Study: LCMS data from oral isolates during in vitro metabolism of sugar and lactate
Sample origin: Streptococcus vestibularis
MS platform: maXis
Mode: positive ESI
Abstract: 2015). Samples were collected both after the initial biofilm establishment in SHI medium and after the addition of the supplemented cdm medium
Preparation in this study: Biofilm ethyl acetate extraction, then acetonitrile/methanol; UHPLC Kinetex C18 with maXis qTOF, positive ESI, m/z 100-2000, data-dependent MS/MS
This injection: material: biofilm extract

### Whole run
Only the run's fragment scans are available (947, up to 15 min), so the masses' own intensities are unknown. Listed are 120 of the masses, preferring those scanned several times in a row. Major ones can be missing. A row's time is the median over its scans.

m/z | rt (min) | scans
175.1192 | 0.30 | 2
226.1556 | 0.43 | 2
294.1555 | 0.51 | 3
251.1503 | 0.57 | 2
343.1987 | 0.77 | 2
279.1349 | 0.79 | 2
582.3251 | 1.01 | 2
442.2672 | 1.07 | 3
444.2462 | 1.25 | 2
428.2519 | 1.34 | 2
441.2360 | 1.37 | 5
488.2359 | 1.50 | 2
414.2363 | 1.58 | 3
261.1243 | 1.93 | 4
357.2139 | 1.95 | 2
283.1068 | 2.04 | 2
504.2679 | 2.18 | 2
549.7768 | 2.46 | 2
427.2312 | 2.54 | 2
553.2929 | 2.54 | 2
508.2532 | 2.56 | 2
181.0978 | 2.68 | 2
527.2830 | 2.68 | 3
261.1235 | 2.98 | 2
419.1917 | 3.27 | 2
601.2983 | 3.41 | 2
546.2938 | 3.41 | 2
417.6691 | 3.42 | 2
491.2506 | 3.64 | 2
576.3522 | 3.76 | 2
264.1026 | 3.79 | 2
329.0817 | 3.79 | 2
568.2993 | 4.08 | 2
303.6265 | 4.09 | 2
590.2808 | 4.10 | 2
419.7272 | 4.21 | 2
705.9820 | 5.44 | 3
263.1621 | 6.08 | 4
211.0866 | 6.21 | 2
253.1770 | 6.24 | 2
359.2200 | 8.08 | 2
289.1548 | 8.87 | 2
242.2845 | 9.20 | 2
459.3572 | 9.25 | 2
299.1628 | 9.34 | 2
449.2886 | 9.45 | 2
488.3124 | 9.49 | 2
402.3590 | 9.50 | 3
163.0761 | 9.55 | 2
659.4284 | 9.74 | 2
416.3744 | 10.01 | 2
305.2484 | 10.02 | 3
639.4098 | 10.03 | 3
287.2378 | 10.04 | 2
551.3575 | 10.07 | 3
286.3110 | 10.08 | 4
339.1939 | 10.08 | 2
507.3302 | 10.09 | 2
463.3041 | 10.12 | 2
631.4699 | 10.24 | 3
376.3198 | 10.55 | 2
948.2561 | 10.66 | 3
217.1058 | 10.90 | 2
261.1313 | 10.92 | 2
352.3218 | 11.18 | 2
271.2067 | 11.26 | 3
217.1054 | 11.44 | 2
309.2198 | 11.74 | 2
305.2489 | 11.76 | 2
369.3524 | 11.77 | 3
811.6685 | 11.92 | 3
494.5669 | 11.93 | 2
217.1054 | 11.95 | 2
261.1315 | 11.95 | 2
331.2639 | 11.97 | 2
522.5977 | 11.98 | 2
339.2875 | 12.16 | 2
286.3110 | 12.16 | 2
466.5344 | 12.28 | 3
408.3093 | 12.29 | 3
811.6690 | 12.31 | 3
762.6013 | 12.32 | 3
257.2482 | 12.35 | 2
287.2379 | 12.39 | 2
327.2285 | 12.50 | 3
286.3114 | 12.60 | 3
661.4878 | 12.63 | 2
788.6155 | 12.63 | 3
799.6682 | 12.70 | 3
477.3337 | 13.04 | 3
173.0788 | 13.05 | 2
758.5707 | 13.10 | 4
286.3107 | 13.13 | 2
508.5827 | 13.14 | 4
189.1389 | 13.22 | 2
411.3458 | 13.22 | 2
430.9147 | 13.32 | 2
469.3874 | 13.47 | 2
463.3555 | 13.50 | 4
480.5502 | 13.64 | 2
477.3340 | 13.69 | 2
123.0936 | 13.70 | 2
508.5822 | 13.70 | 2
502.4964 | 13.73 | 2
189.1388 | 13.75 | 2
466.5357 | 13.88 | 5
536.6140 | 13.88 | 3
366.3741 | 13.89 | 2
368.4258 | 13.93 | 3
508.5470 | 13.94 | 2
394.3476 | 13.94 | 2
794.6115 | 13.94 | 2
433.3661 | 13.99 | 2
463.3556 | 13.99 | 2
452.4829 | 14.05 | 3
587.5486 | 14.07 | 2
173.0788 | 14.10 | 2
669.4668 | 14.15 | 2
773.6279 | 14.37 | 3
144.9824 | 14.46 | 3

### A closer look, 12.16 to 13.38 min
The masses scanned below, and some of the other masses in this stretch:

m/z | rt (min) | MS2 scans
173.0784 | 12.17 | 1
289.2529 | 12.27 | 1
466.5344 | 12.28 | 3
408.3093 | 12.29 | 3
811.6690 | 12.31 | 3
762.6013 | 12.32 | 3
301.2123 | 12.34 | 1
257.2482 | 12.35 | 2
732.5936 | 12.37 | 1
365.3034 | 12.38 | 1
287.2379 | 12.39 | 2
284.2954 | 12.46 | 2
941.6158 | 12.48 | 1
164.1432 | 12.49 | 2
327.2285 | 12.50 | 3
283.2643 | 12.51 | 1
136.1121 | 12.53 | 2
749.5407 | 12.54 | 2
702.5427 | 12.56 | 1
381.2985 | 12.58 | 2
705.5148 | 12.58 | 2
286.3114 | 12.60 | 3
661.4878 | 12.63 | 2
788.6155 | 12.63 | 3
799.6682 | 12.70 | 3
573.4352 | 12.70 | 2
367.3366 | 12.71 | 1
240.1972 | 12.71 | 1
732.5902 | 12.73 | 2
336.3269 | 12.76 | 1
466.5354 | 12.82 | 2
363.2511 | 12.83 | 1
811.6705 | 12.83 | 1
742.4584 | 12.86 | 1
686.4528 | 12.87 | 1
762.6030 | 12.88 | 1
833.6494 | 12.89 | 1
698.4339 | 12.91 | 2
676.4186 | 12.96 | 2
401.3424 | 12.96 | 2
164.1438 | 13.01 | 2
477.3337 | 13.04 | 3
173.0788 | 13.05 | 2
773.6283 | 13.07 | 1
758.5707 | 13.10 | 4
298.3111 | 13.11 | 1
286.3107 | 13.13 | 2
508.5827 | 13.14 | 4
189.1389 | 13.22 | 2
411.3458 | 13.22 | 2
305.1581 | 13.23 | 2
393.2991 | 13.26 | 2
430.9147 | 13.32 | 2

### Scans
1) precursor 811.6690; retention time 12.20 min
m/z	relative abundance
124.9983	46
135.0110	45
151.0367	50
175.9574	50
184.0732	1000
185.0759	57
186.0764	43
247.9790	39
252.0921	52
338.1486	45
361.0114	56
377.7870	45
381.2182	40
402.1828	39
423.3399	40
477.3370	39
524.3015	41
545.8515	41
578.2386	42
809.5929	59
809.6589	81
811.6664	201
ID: Level 3: SM 42:3;O2 | C47H91N2O6P | [M+H]+.

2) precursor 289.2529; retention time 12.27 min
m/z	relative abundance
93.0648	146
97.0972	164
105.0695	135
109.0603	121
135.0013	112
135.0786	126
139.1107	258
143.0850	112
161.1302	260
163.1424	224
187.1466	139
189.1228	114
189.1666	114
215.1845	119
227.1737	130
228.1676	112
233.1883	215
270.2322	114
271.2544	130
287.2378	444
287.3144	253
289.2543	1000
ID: Losses from the precursor: C4H8 to 233.1883. Assigned ions: 233.1883 C16H25O+, 187.1466 C14H19+, 161.1302 C12H17+, 139.1107 C9H15O+. Ion formula probably C20H33O+.

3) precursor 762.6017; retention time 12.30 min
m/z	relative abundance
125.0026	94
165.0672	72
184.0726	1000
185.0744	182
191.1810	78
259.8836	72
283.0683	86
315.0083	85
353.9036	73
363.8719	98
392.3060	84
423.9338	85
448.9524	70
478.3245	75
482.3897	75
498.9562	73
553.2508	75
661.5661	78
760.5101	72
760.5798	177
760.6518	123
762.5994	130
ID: Assigned product ions: 478.3245 C24H49NO6P+, 191.1810 C14H23+, 184.0726 C5H15NO4P+, 165.0672 C6H14O3P+. PC 34:0, C42H84NO8P, [M+H]+; phosphatidylcholine by its class-specific fragments.

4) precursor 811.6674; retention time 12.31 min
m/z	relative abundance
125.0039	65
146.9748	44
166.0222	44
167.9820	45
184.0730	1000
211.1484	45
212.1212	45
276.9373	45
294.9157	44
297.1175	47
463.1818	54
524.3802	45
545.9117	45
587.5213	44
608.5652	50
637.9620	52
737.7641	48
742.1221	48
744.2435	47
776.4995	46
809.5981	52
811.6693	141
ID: Assigned ions: 211.1484 C16H19+, 184.0730 C5H15NO4P+. [M+H]+ of SM 42:3;O2, C47H91N2O6P (rule-based lipid annotation).

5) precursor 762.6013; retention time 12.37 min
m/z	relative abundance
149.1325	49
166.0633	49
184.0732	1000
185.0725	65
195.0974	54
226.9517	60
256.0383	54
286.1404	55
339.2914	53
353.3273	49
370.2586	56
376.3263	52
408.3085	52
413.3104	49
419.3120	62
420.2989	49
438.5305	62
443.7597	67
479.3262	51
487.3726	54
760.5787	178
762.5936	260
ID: Assigned product ions: 419.3120 C26H43O4+, 408.3085 C24H42NO4+, 370.2586 C20H36NO5+. PC 34:0, C42H84NO8P, [M+H]+; phosphatidylcholine by its class-specific fragments.

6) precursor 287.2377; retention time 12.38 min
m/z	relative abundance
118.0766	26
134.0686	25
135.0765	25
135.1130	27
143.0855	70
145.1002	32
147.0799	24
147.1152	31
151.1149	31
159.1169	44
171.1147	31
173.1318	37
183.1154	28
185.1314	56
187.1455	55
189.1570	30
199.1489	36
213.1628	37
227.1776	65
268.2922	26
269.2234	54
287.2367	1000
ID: Fragments: 227.1776 C17H23+, 143.0855 C11H11+. Composition C20H31O+; not identified further.

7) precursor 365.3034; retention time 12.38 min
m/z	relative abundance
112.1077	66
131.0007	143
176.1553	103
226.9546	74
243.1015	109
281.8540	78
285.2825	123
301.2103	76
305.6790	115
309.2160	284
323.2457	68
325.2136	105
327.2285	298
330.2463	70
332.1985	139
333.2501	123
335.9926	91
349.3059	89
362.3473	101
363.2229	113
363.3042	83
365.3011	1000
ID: Ion formula probably C21H42NaO3+. This ion alone may not settle the call.

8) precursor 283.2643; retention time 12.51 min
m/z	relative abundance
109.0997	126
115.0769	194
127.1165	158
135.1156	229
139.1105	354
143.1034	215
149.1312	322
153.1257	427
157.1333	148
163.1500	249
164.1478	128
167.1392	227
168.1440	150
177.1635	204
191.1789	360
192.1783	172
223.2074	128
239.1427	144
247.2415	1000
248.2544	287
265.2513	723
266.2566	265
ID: Peaks explained: 265.2513 C18H33O+, 247.2415 C18H31+, 153.1257 C10H17O+, 139.1105 C9H15O+. Composition C18H35O2+; not identified further.

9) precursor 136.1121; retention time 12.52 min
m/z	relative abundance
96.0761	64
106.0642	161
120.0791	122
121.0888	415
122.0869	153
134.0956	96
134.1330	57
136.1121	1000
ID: Composition C9H14N+; not identified further. Likely class: Pyridines and derivatives.

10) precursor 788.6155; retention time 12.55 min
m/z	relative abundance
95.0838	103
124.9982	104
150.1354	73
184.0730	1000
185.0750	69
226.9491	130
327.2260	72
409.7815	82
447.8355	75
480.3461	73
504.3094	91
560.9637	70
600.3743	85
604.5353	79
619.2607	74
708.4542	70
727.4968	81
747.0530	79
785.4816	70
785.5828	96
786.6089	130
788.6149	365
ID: Assigned ions: 184.0730 C5H15NO4P+, 124.9982 C2H6O4P+. PC 36:1, C44H86NO8P, [M+H]+; phosphatidylcholine by its class-specific fragments.

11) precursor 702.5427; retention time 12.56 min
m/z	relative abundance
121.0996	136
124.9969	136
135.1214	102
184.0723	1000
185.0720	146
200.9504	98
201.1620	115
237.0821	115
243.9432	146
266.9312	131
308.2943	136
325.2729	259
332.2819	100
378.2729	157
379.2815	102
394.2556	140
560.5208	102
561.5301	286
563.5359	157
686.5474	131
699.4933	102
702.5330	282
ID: Ion formula probably C39H77NO7P+. This scan alone may not settle the call.

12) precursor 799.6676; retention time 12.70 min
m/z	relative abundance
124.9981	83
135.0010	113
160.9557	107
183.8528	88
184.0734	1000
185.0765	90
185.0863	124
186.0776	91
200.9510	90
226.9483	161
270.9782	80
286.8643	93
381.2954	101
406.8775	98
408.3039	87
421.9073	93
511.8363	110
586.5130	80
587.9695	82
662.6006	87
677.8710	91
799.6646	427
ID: Fragments are those of a sphingomyelin. Mass fits SM 41:2;O2, C46H91N2O6P, as [M+H]+.

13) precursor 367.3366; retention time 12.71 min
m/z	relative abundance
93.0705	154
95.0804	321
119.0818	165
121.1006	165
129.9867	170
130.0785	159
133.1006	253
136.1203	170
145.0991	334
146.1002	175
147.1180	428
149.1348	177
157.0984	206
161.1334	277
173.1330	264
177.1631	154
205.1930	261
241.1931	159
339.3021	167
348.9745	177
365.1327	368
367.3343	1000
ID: Losses from the precursor: C2H4 to 339.3021. Peaks explained: 161.1334 C12H17+, 147.1180 C11H15+, 145.0991 C11H13+. Ion formula probably C27H43+.

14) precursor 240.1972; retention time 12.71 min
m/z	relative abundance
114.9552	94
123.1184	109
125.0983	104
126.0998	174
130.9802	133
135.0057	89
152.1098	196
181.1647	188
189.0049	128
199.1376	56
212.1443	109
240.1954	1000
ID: Ion formula probably C14H26NO2+. This scan alone may not settle the call.

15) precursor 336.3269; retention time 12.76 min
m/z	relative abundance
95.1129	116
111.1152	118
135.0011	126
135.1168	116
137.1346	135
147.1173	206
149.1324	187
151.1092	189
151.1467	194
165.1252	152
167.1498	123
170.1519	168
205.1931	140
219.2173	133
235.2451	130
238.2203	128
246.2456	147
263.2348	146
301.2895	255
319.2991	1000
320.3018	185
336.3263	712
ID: Losses from the precursor: NH3 to 319.2991, H2O + NH3 to 301.2895. Ion formula probably C22H42NO+. This scan alone may not settle the call.

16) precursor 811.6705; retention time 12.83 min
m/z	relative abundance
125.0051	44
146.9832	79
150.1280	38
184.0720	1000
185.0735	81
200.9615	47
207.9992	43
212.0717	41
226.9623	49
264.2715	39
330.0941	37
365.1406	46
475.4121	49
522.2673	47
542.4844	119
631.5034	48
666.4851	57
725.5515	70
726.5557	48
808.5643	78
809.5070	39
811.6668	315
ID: Assigned product ions: 184.0720 C5H15NO4P+, 146.9832 C4H4O4P+. Ion C47H92N2O6P+, likely [M+H]+ of C47H91N2O6P; structure open. Likely class: Sphingolipids.

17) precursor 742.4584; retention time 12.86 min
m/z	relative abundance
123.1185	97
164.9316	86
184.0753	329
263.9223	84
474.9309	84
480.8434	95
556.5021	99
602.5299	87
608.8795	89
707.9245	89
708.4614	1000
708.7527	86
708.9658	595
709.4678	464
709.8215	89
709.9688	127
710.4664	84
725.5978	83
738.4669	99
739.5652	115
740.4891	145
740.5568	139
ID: Losses from the precursor: H2S to 708.4614. Fragments with one fitting formula: 123.1185 C9H15+.

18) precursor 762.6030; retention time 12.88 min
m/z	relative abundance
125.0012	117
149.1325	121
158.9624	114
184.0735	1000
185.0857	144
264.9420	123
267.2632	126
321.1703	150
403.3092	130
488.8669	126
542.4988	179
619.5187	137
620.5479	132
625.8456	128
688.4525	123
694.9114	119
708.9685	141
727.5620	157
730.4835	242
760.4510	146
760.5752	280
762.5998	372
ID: Assigned product ions: 727.5620 C42H80O7P+, 321.1703 C18H25O5+, 149.1325 C11H17+. phosphatidylcholine; PC 34:0; C42H84NO8P; [M+H]+.

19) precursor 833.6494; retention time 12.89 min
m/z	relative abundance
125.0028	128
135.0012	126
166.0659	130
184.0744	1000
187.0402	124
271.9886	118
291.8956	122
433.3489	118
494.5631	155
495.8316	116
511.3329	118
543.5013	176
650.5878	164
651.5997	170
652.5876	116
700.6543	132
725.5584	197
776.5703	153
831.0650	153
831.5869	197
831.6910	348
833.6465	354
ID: Comes out with scan 16, and the two masses fit one molecule, C47H91N2O6P, as [M+H]+ there and [M+Na]+ here. That would make the ion C47H91N2NaO6P+.

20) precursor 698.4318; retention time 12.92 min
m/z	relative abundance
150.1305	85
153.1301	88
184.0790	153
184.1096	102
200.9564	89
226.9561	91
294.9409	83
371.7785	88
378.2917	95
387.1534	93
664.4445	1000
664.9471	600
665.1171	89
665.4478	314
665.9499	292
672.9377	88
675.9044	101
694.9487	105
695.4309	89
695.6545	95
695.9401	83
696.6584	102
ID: Losses from the precursor: H2S to 664.4445.

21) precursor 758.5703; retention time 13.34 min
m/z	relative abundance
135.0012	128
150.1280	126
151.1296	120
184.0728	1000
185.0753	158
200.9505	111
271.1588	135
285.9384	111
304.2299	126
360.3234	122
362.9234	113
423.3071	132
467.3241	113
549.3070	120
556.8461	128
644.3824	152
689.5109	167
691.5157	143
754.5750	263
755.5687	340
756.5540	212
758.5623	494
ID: Fragments: 689.5109 C38H74O8P+, 184.0728 C5H15NO4P+. Lipid: PC 34:2 (C42H80NO8P, [M+H]+).

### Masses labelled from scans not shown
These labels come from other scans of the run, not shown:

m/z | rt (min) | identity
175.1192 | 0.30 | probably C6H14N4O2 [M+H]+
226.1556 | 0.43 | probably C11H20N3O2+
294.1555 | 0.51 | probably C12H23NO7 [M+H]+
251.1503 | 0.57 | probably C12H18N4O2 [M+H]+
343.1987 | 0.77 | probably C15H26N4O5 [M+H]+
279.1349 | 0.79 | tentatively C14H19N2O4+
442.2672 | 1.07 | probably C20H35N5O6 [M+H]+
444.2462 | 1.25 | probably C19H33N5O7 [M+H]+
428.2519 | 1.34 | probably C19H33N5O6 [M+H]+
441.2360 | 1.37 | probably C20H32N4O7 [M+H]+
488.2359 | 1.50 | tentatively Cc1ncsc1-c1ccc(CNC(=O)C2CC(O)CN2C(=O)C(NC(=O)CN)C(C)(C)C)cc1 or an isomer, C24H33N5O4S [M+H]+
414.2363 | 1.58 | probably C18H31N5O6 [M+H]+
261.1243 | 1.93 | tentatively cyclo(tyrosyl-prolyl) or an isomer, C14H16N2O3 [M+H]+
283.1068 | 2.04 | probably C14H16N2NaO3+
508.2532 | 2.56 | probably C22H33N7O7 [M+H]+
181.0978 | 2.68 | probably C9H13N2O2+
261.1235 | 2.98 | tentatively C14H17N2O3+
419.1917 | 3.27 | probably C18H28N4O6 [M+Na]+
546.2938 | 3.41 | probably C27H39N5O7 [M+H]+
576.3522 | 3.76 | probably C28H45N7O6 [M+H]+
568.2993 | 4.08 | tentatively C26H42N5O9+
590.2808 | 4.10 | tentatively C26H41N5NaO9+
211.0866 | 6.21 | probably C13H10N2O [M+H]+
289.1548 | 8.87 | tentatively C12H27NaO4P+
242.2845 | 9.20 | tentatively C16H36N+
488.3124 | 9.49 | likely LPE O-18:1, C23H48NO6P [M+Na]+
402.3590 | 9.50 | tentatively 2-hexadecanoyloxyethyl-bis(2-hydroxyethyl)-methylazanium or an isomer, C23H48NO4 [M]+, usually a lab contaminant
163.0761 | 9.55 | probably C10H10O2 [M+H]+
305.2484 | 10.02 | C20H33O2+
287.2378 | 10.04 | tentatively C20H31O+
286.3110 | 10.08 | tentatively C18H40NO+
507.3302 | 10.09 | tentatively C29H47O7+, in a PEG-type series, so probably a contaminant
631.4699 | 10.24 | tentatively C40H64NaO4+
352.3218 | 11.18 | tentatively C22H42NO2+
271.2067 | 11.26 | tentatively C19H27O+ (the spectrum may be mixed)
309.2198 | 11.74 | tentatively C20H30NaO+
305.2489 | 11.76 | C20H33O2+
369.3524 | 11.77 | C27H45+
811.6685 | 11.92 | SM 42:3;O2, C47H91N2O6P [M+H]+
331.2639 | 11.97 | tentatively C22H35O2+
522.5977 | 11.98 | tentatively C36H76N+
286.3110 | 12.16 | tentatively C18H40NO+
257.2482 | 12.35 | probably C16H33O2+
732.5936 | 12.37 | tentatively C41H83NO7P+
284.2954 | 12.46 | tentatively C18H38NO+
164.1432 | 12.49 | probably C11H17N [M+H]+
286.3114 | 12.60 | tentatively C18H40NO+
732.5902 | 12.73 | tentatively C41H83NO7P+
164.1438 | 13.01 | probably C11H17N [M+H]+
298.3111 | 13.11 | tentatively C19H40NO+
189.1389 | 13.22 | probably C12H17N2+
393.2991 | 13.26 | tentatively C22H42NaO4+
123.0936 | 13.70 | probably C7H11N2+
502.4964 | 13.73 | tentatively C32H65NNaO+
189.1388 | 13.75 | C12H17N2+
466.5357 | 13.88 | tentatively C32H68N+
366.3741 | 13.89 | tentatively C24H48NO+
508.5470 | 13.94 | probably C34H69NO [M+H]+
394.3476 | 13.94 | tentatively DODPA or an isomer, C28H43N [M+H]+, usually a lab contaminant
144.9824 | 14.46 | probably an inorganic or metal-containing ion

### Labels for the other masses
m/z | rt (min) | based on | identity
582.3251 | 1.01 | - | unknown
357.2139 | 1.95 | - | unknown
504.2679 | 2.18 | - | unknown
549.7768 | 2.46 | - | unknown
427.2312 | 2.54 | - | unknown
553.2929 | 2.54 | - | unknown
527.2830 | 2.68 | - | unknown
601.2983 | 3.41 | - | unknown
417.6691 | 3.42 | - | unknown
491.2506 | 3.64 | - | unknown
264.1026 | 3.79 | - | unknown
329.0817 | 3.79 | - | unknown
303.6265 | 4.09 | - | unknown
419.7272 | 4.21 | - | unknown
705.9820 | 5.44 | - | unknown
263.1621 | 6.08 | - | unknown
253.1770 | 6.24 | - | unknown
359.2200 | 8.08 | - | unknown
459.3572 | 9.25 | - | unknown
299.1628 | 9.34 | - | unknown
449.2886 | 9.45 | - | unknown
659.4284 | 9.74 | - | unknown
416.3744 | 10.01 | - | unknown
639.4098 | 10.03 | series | probably an ethoxylated polymer, in a series 44.026 Da apart in neutral mass
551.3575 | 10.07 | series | probably an ethoxylated polymer, in a series 44.026 Da apart in neutral mass
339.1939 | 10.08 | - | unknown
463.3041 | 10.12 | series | probably an ethoxylated polymer, in a series 44.026 Da apart in neutral mass
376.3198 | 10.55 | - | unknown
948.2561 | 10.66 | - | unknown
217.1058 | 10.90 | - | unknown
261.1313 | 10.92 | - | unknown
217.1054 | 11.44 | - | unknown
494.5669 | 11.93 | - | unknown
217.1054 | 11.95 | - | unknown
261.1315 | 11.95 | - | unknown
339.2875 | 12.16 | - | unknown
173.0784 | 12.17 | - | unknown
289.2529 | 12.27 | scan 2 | tentatively C20H33O+
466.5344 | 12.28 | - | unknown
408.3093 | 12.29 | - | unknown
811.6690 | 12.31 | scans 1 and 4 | SM 42:3;O2, C47H91N2O6P [M+H]+
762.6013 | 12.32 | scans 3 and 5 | PC 34:0, C42H84NO8P [M+H]+
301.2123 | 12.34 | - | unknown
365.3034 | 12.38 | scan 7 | tentatively C21H42NaO3+
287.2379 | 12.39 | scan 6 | C20H31O+
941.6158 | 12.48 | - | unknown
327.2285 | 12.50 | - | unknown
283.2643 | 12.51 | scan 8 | C18H35O2+
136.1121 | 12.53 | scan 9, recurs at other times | C9H14N+ (perhaps background, or a peak's tail)
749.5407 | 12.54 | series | probably an ethoxylated polymer, in a series 44.026 Da apart in neutral mass
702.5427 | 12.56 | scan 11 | tentatively C39H77NO7P+
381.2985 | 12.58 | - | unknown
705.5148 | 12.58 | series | probably an ethoxylated polymer, in a series 44.026 Da apart in neutral mass
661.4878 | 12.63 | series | probably an ethoxylated polymer, in a series 44.026 Da apart in neutral mass
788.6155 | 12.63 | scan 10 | PC 36:1, C44H86NO8P [M+H]+
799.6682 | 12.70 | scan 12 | SM 41:2;O2, C46H91N2O6P [M+H]+
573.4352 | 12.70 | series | probably an ethoxylated polymer, in a series 44.026 Da apart in neutral mass
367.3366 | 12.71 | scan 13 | tentatively C27H43+
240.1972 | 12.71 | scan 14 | tentatively C14H26NO2+
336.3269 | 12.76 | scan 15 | tentatively C22H42NO+
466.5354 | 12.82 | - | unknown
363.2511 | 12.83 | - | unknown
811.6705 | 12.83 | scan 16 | probably C47H91N2O6P [M+H]+
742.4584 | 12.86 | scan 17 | unknown
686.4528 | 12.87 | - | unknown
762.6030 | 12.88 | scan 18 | PC 34:0, C42H84NO8P [M+H]+
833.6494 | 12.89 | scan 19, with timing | probably [M+Na]+ of the molecule that gives 811.6705 (C47H91N2O6P)
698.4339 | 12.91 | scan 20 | unknown
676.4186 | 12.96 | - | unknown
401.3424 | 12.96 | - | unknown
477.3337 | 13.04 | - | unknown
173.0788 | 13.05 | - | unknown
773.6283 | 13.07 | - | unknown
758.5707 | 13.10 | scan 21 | PC 34:2, C42H80NO8P [M+H]+
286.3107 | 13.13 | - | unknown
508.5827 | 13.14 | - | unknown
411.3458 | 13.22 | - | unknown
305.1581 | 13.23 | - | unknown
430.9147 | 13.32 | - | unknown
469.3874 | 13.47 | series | probably an ethoxylated polymer, in a series 44.026 Da apart in neutral mass
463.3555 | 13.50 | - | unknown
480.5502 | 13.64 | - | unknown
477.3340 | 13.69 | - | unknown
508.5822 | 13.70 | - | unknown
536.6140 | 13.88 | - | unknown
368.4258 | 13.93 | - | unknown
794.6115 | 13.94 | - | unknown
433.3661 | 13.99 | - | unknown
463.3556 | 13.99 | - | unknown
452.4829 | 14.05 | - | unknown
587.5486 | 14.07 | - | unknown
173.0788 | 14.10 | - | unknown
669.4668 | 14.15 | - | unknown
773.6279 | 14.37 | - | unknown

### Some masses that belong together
- At 12.83 min, 2 masses probably come from one molecule, C47H91N2O6P: 811.6705 [M+H]+ and 833.6494 [M+Na]+.